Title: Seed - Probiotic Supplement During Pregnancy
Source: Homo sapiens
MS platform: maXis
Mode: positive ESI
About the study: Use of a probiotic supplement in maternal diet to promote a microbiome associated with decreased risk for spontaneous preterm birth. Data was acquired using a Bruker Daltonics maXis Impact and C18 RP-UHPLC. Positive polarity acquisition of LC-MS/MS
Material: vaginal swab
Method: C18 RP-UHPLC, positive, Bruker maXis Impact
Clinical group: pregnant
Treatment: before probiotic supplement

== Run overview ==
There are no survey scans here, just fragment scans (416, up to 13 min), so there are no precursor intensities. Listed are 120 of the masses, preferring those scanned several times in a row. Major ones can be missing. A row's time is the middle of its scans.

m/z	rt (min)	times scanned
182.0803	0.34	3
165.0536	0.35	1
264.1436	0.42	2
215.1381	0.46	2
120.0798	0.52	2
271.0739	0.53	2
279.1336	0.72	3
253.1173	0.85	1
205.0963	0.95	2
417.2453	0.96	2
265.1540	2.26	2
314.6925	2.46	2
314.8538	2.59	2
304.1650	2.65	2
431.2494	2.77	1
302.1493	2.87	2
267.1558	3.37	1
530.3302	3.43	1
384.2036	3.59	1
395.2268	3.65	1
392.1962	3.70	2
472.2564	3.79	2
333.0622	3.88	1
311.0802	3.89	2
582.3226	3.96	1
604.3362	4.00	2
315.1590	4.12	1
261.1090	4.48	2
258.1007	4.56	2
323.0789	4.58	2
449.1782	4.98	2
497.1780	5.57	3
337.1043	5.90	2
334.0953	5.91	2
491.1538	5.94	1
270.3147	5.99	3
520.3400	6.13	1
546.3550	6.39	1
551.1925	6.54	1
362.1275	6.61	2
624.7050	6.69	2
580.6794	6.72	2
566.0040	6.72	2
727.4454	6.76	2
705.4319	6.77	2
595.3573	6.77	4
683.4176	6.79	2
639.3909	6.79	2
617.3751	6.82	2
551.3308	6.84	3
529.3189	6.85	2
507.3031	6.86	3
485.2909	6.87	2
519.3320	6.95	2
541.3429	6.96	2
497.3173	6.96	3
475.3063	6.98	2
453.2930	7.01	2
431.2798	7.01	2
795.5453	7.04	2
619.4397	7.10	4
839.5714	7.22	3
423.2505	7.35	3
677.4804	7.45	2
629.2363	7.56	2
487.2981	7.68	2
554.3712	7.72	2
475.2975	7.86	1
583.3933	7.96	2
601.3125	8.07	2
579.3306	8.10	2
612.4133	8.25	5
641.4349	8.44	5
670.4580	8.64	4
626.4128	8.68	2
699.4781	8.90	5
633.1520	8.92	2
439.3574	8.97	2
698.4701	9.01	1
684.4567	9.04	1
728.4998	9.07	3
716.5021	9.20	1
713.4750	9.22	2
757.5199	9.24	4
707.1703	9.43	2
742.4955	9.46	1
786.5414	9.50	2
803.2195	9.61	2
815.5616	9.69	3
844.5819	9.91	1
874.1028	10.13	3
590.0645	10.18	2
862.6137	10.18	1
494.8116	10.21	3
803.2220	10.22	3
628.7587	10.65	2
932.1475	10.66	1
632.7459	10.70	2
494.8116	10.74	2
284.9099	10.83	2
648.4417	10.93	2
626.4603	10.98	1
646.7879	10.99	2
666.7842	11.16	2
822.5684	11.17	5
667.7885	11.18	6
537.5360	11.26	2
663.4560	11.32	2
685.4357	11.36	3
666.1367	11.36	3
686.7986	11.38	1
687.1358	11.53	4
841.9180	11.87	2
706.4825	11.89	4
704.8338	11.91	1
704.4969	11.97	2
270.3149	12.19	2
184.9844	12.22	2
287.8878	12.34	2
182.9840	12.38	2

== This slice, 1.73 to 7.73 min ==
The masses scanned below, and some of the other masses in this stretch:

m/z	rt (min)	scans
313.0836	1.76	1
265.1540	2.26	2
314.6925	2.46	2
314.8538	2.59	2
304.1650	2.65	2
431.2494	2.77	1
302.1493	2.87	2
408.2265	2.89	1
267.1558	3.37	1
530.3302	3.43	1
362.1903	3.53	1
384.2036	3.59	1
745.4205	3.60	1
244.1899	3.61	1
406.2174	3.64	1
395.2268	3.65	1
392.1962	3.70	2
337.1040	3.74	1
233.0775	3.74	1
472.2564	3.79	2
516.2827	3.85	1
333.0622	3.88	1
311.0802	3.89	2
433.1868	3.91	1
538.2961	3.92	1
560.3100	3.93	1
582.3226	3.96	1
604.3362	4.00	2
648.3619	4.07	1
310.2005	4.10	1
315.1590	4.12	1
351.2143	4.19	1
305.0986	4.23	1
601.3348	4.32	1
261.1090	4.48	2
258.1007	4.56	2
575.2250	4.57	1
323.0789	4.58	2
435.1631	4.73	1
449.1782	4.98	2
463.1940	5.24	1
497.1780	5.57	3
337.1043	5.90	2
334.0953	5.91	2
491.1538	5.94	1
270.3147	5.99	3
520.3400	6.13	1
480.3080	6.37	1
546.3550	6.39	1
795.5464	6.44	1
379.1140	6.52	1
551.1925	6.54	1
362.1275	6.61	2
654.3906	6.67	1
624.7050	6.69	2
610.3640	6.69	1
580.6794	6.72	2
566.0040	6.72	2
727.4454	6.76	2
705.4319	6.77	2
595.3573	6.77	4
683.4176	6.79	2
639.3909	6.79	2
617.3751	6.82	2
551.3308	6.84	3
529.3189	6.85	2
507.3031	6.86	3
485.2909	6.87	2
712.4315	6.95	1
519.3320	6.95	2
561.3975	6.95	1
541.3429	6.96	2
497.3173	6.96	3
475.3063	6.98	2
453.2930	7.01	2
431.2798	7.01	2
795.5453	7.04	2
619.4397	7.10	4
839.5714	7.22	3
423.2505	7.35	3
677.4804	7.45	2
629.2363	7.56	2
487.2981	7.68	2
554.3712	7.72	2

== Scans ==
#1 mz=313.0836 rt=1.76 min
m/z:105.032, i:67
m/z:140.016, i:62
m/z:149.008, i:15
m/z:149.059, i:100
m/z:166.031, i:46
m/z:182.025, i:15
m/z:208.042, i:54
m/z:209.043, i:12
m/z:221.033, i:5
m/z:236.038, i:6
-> Likely Acetaminophen mercapturate, CC(=O)Nc1ccc(O)c(SCC(NC(C)=O)C(=O)O)c1 (C13H16N2O5S, [M+H]+).
Possible structures for C13H16N2O5S [M+H]+ (probability): Acetaminophen mercapturate, CC(=O)Nc1ccc(O)c(SCC(NC(C)=O)C(=O)O)c1: 0.73; other: 0.27
Annotated peaks: m/z 105.032 C7H5O+; m/z 140.016 C6H6NOS+; m/z 149.059 C9H9O2+; m/z 166.031 C8H8NOS+; m/z 182.025 C8H8NO2S+; m/z 208.042 C10H10NO2S+; m/z 236.038 C11H10NO3S+ (loss of C2H7NO2)

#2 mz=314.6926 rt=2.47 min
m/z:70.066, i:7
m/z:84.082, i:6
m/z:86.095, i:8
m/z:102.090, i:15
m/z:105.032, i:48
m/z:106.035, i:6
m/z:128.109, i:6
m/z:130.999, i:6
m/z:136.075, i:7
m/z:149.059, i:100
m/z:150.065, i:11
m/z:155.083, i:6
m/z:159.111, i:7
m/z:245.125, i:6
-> By mass alone: 86.095 C5H12N+, 70.066 C4H8N+.

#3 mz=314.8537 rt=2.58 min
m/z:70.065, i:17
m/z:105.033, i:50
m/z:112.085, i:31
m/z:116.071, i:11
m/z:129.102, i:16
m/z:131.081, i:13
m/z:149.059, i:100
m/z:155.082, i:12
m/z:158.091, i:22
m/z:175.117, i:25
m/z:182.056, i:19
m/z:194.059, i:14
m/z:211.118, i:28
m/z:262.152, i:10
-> By mass alone: 70.065 C4H8N+. Possible markers: 70.065 (proline immonium).

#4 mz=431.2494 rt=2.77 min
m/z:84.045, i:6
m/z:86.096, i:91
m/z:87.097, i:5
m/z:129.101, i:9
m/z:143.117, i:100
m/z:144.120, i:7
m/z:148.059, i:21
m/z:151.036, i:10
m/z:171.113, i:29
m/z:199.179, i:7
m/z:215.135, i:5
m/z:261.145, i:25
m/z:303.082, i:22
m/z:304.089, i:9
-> Tentative composition C19H35N4O7+. This spectrum alone may not be enough to confirm it.
Annotated peaks: m/z 84.045 C4H6NO+; m/z 86.096 C5H12N+; m/z 129.101 C6H13N2O+; m/z 143.117 C7H15N2O+; m/z 148.059 C5H10NO4+; m/z 171.113 C8H15N2O2+; m/z 199.179 C11H23N2O+

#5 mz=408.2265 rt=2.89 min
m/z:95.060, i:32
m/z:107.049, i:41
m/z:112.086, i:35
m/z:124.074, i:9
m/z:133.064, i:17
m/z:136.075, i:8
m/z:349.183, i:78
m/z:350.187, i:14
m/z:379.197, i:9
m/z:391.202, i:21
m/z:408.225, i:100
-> Ranked ion formulas (unconfirmed): C22H31N3NaO3+, score 0.15; C19H35KN3O4+, score 0.12.

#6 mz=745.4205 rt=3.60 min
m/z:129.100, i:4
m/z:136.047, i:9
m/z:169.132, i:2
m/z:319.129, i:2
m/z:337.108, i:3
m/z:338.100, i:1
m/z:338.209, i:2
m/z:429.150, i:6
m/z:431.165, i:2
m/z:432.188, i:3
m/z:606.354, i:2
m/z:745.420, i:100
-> [M+Na]+ of C32H66O17; best candidate, uncertain: HO-PEG16-OH, OCCOCCOCCOCCOCCOCCOCCOCCOCCOCCOCCOCCOCCOCCOCCOCCO. This ion alone may not settle the call.
Annotated peaks: m/z 429.150 C14H30NaO13+; m/z 745.420 C32H66NaO17+ (precursor)

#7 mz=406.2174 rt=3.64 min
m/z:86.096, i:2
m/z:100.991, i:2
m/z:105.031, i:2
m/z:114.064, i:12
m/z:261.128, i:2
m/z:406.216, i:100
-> By mass alone: 86.096 C5H12N+. Possible markers: 86.096 (leucine or isoleucine immonium). Ranked ion formulas (unconfirmed): C21H32N3O3S+, score 0.13.

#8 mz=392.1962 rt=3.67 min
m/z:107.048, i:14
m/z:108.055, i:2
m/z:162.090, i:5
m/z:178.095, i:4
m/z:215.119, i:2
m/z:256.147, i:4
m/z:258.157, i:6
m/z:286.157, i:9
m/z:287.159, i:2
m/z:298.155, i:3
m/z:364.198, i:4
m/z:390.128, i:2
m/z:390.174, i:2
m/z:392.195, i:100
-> Losses from the precursor: CO to 364.198. Ranked ion formulas (unconfirmed): C23H26N3O3+, score 0.47.

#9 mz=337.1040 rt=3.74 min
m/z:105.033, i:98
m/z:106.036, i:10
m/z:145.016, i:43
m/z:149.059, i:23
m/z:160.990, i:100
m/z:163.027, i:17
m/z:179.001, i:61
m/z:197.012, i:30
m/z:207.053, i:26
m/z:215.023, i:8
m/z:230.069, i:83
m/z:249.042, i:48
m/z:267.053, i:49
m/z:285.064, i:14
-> Tentative composition C18H18NaO5+. This spectrum alone may not be enough to confirm it. Some main peaks are unassigned, so the spectrum may be mixed.

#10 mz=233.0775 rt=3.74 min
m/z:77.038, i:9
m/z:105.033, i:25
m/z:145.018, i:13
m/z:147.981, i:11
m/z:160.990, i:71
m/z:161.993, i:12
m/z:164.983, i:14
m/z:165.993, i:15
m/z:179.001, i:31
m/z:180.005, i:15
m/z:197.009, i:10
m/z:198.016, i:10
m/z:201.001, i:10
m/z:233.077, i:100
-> The ion is C11H14NaO4+. Some main peaks are unassigned, so the spectrum may be mixed.

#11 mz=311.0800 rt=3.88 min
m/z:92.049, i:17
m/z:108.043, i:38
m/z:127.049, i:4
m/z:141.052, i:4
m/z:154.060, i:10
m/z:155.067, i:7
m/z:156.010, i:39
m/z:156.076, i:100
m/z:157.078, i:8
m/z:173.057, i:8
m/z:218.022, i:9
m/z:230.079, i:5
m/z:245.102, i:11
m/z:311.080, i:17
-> Likely Sulfadimethoxine, COc1cc(NS(=O)(=O)c2ccc(N)cc2)nc(OC)n1 (C12H14N4O4S, [M+H]+). Class: Benzene and substituted derivatives.
Possible structures for C12H14N4O4S [M+H]+ (probability): Sulfadimethoxine, COc1cc(NS(=O)(=O)c2ccc(N)cc2)nc(OC)n1: 0.79; sulphamoprine, COc1cc(OC)nc(NS(=O)(=O)c2ccc(N)cc2)n1: 0.09; Sulfadoxine, COc1ncnc(NS(=O)(=O)c2ccc(N)cc2)c1OC: 0.05; other: 0.07
Annotated peaks: m/z 92.049 C6H6N+; m/z 108.043 C6H6NO+; m/z 154.060 C6H8N3O2+; m/z 156.010 C6H6NO2S+; m/z 156.076 C6H10N3O2+; m/z 218.022 C6H8N3O4S+ (loss of C6H7N); m/z 245.102 C12H13N4O2+ (loss of H2O2S); m/z 311.080 C12H15N4O4S+ (precursor)

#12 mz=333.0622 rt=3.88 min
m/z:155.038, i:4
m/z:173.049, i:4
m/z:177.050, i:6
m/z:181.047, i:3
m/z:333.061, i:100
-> Comes out with scan 11, and the two masses fit one molecule, C12H14N4O4S, as [M+H]+ there and [M+Na]+ here. [M+Na]+ of C12H14N4O4S; probably Sulfadimethoxine, COc1cc(NS(=O)(=O)c2ccc(N)cc2)nc(OC)n1 or a near isomer. This ion alone may not settle the call.
Annotated peaks: m/z 155.038 C5H7N4S+; m/z 333.061 C12H14N4NaO4S+ (precursor)

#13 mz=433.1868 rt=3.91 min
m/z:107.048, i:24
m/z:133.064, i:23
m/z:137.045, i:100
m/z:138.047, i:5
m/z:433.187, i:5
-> Ranked ion formulas (unconfirmed): C24H25N4O4+, score 0.10.

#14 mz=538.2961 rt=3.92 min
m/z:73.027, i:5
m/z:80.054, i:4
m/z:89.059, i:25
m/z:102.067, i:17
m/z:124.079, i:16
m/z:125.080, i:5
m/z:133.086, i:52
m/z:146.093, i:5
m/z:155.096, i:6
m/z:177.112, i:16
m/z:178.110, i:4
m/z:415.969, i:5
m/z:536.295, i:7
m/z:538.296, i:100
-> By mass alone: 89.059 C4H9O2+, 73.027 C3H5O2+. Possible markers: 89.059 (polyethylene glycol unit).

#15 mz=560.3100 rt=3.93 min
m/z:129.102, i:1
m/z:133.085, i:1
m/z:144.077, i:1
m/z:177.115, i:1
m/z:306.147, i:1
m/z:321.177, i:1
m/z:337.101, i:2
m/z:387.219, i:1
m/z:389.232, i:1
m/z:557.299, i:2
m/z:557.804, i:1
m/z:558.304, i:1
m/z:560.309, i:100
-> Tentative composition C27H46NO11+. A better scan would help confirm this.
Annotated peaks: m/z 133.085 C6H13O3+; m/z 306.147 C20H20NO2+; m/z 387.219 C16H35O10+

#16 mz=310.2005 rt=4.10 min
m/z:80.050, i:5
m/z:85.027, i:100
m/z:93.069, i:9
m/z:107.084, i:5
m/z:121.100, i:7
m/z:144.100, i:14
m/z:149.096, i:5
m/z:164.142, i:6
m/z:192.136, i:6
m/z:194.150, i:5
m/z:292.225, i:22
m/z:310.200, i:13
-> A weak lead: CAR 10:3, C17H27NO4, [M+H]+.
Annotated peaks: m/z 80.050 C5H6N+; m/z 85.027 C4H5O2+; m/z 93.069 C7H9+; m/z 107.084 C8H11+; m/z 121.100 C9H13+; m/z 144.100 C7H14NO2+; m/z 149.096 C10H13O+; m/z 164.142 C11H18N+; m/z 192.136 C12H18NO+; m/z 310.200 C17H28NO4+ (precursor)

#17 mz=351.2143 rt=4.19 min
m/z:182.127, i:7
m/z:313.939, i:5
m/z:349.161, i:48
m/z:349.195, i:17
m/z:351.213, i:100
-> Tentative composition C18H32NaO5+. A better scan would help confirm this.

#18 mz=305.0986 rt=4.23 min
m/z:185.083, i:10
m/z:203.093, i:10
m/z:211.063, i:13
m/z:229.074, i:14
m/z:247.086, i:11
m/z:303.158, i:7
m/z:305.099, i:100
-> Tentative composition C14H18NaO6+. This ion alone may not settle the call.

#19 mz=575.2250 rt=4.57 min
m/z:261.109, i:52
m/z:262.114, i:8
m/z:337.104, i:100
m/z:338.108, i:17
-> Tentative composition C31H36NaO9+.

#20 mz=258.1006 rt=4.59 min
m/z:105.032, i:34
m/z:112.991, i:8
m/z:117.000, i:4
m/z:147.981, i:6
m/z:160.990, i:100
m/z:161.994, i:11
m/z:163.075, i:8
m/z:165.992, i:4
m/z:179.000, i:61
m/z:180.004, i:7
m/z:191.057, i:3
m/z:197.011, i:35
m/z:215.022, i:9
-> Likely metal adduct ion.

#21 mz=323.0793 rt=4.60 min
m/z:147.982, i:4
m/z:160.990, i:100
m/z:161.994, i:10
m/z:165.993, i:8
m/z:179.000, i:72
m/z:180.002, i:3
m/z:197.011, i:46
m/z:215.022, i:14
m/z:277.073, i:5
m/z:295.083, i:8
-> Likely metal adduct ion.

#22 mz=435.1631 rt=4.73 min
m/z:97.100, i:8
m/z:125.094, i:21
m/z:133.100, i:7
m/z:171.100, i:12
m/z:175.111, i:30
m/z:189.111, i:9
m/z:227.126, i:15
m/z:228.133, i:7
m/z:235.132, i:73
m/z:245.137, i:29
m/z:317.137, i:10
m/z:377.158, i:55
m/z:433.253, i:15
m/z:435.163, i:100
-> Tentative composition C20H28NaO9+. A better scan would help confirm this.
Annotated peaks: m/z 97.100 C7H13+; m/z 133.100 C10H13+; m/z 175.111 C12H15O+; m/z 189.111 C9H17O4+; m/z 235.132 C14H19O3+; m/z 245.137 C12H21O5+; m/z 435.163 C20H28NaO9+ (precursor)

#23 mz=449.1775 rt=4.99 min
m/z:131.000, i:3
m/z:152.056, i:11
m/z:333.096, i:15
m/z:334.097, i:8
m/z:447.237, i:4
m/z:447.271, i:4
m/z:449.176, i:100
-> Tentative composition C21H30NaO9+. A better scan would help confirm this.
Annotated peaks: m/z 333.096 C15H18NaO7+; m/z 449.176 C21H30NaO9+ (precursor)

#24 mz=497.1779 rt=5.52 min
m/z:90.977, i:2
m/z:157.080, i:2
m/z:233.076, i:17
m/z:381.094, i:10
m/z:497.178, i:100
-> Tentative composition C25H30NaO9+. A better scan would help confirm this.
Annotated peaks: m/z 90.977 C3NaO2+; m/z 233.076 C11H14NaO4+; m/z 381.094 C19H18NaO7+; m/z 497.178 C25H30NaO9+ (precursor)

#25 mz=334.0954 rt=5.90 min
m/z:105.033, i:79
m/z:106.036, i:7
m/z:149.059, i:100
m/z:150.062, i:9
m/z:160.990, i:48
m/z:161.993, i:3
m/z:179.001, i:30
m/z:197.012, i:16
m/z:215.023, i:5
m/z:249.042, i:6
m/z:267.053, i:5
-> Ranked ion formulas (unconfirmed): C15H17N3O4P+, score 0.11.

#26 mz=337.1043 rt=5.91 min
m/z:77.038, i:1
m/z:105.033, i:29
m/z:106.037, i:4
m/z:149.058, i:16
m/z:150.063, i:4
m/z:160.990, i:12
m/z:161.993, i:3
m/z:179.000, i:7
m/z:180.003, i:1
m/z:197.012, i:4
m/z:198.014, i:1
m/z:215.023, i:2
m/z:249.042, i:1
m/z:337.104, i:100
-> Likely Diethylene glycol dibenzoate, O=C(OCCOCCOC(=O)c1ccccc1)c1ccccc1 (C18H18O5, [M+Na]+). Class: Benzene and substituted derivatives.
Possible structures for C18H18O5 [M+Na]+ (probability): Diethylene glycol dibenzoate, O=C(OCCOCCOC(=O)c1ccccc1)c1ccccc1: 0.86; other: 0.14
Annotated peaks: m/z 77.038 C6H5+ phenyl; m/z 105.033 C7H5O+ benzoyl; m/z 149.058 C9H9O2+; m/z 337.104 C18H18NaO5+ (precursor)

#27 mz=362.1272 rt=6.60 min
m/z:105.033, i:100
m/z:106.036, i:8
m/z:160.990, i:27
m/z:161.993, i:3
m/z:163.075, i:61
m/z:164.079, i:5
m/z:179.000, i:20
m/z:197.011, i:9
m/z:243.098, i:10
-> Ranked ion formulas (unconfirmed): C18H21ClN3O3+, score 0.30.

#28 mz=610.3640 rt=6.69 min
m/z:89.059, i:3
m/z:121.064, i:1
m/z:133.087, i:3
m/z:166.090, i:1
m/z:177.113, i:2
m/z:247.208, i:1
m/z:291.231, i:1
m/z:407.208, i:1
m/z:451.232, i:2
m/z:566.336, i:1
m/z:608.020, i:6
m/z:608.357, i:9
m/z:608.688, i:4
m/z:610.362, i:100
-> By mass alone: 89.059 C4H9O2+. Possible markers: 89.059 (polyethylene glycol unit).

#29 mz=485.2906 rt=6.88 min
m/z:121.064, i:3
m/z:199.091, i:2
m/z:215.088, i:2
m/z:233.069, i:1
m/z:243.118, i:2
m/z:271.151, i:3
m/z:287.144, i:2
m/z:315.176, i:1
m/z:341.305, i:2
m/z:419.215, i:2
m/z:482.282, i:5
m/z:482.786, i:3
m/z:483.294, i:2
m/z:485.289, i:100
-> Unknown.

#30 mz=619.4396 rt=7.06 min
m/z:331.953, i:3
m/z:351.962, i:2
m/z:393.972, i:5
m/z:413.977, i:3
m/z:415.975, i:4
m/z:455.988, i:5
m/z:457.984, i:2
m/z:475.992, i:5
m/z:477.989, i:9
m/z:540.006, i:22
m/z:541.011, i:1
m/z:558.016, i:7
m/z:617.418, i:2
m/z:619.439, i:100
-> The ion is C31H64NaO10+. This ion alone may not settle the call.

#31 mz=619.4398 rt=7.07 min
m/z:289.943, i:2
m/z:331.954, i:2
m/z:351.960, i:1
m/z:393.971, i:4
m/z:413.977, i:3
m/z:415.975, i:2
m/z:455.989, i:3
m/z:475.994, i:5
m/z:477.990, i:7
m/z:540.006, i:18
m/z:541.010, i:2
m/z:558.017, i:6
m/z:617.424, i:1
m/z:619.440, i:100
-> The ion is C31H64NaO10+. This ion alone may not settle the call.

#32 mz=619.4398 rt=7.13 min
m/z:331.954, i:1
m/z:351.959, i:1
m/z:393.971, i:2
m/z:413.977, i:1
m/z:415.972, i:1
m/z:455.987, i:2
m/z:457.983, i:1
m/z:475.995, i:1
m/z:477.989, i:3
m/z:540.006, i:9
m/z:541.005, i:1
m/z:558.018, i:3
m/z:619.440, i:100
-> Tentative composition C31H64NaO10+. This ion alone may not settle the call.

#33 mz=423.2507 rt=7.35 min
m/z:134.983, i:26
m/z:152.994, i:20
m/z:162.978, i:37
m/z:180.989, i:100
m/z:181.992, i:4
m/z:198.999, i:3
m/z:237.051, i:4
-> [M+H]+ of C20H39O7P; best candidate, uncertain: dibutyl 2-dibutoxyphosphorylbutanedioate, CCCCOC(=O)CC(C(=O)OCCCC)P(=O)(OCCCC)OCCCC. Class: Organic phosphonic acids and derivatives.
Possible structures for C20H39O7P [M+H]+ (probability): dibutyl 2-dibutoxyphosphorylbutanedioate, CCCCOC(=O)CC(C(=O)OCCCC)P(=O)(OCCCC)OCCCC: 0.64; other: 0.36
Annotated peaks: m/z 134.983 C3H4O4P+; m/z 152.994 C3H6O5P+; m/z 162.978 C4H4O5P+; m/z 180.989 C4H6O6P+

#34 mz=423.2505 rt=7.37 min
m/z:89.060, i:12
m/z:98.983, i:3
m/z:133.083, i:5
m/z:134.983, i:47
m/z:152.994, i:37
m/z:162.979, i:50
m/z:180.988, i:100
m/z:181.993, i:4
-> [M+H]+ of C20H39O7P; best candidate, uncertain: dibutyl 2-dibutoxyphosphorylbutanedioate, CCCCOC(=O)CC(C(=O)OCCCC)P(=O)(OCCCC)OCCCC. Class: Organic phosphonic acids and derivatives.
Possible structures for C20H39O7P [M+H]+ (probability): dibutyl 2-dibutoxyphosphorylbutanedioate, CCCCOC(=O)CC(C(=O)OCCCC)P(=O)(OCCCC)OCCCC: 0.63; other: 0.37
Annotated peaks: m/z 89.060 C4H9O2+; m/z 134.983 C3H4O4P+; m/z 152.994 C3H6O5P+; m/z 162.979 C4H4O5P+; m/z 180.988 C4H6O6P+

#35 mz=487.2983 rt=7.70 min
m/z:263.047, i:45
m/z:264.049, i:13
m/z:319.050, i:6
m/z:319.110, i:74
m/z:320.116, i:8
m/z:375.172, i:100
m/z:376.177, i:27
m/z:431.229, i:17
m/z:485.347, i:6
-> [M+H]+ of C29H43O4P; best candidate, uncertain: CC(C)(C)c1cc2c(c(C(C)(C)C)c1)OP(=O)(O)Oc1c(cc(C(C)(C)C)cc1C(C)(C)C)C2.
Possible structures for C29H43O4P [M+H]+ (probability): CC(C)(C)c1cc2c(c(C(C)(C)C)c1)OP(=O)(O)Oc1c(cc(C(C)(C)C)cc1C(C)(C)C)C2: 0.58; other: 0.42
Annotated peaks: m/z 319.110 C17H20O4P+; m/z 375.172 C21H28O4P+; m/z 431.229 C25H36O4P+ (loss of C4H8)

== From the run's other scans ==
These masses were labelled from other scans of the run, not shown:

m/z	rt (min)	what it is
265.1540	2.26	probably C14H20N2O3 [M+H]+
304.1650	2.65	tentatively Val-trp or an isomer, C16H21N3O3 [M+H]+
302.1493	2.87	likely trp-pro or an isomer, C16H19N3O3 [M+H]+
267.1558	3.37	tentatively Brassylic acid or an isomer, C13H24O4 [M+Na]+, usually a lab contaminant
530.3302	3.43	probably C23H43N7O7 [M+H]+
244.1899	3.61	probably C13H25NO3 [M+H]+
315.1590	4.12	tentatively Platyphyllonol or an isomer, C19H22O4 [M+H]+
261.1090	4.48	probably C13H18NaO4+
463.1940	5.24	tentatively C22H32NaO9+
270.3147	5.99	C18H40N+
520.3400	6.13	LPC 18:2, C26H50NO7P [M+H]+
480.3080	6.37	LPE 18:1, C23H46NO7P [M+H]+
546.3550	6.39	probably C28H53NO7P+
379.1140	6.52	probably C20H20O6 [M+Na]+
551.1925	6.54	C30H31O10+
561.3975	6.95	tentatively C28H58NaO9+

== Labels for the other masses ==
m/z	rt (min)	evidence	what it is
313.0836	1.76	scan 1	likely Acetaminophen mercapturate, C13H16N2O5S [M+H]+
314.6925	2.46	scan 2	unassigned
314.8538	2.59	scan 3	unassigned
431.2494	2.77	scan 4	tentatively C19H35N4O7+
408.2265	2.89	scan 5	unassigned
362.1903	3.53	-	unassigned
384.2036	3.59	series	probably an ethoxylated polymer, in a series 44.026 Da apart in neutral mass
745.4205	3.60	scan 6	tentatively HO-PEG16-OH, C32H66O17 [M+Na]+, usually a lab contaminant
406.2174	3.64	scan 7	unassigned
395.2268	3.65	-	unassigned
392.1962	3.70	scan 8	unassigned
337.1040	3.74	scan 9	tentatively C18H18NaO5+ (the spectrum may be mixed)
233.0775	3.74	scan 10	probably C11H14NaO4+ (the spectrum may be mixed)
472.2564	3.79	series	probably an ethoxylated polymer, in a series 44.026 Da apart in neutral mass
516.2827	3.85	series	probably an ethoxylated polymer, in a series 44.026 Da apart in neutral mass
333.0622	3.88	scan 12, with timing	probably [M+Na]+ of the molecule that gives 311.0802 (likely Sulfadimethoxine), often an added standard
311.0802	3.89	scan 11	likely Sulfadimethoxine, C12H14N4O4S [M+H]+, often an added standard
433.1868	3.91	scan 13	unassigned
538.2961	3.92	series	probably an ethoxylated polymer, in a series 44.026 Da apart in neutral mass
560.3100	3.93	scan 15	tentatively C27H46NO11+, in a PEG-type series, so probably a contaminant
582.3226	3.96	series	probably an ethoxylated polymer, in a series 44.026 Da apart in neutral mass
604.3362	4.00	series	probably an ethoxylated polymer, in a series 44.026 Da apart in neutral mass
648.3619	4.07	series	probably an ethoxylated polymer, in a series 44.026 Da apart in neutral mass
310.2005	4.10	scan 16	tentatively CAR 10:3, C17H27NO4 [M+H]+
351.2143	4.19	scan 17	tentatively C18H32NaO5+
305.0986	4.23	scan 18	tentatively C14H18NaO6+
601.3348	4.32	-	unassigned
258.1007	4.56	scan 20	probably a metal adduct ion
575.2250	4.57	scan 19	tentatively C31H36NaO9+
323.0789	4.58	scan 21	probably a metal adduct ion
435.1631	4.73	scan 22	tentatively C20H28NaO9+
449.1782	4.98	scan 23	tentatively C21H30NaO9+
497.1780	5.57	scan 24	tentatively C25H30NaO9+
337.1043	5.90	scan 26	likely Diethylene glycol dibenzoate, C18H18O5 [M+Na]+, usually a lab contaminant
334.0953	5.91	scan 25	unassigned
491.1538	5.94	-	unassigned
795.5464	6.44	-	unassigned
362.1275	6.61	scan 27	unassigned
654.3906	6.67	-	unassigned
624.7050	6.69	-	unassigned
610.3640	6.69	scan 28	unassigned
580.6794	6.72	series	probably an ethoxylated polymer, in a series 44.026 Da apart in neutral mass
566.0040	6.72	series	probably an ethoxylated polymer, in a series 44.026 Da apart in neutral mass
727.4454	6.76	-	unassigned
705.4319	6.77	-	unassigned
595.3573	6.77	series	probably an ethoxylated polymer, in a series 44.026 Da apart in neutral mass
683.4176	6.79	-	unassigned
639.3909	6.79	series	probably an ethoxylated polymer, in a series 44.026 Da apart in neutral mass
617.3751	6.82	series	probably an ethoxylated polymer, in a series 44.026 Da apart in neutral mass
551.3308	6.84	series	probably an ethoxylated polymer, in a series 44.026 Da apart in neutral mass
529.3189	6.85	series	probably an ethoxylated polymer, in a series 44.026 Da apart in neutral mass
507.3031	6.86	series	probably an ethoxylated polymer, in a series 44.026 Da apart in neutral mass
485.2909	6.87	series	probably an ethoxylated polymer, in a series 44.026 Da apart in neutral mass
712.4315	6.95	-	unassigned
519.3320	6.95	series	probably an ethoxylated polymer, in a series 44.026 Da apart in neutral mass
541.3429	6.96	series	probably an ethoxylated polymer, in a series 44.026 Da apart in neutral mass
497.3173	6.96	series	probably an ethoxylated polymer, in a series 44.026 Da apart in neutral mass
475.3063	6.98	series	probably an ethoxylated polymer, in a series 44.026 Da apart in neutral mass
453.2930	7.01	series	probably an ethoxylated polymer, in a series 44.026 Da apart in neutral mass
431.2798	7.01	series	probably an ethoxylated polymer, in a series 44.026 Da apart in neutral mass
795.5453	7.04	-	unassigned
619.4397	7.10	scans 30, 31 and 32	probably C31H64NaO10+
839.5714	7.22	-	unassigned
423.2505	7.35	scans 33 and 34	tentatively dibutyl 2-dibutoxyphosphorylbutanedioate, C20H39O7P [M+H]+, usually a lab contaminant
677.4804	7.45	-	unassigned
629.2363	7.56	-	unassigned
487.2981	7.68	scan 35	tentatively CC(C)(C)c1cc2c(c(C(C)(C)C)c1)OP(=O)(O)Oc1c(cc(C(C)(C)C)cc1C(C)(C)C)C2, C29H43O4P [M+H]+, usually a lab contaminant
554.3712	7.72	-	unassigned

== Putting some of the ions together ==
- At 3.89 min, 2 masses probably come from one molecule, likely Sulfadimethoxine (C12H14N4O4S), often an added standard: 311.0802 [M+H]+ and 333.0622 [M+Na]+.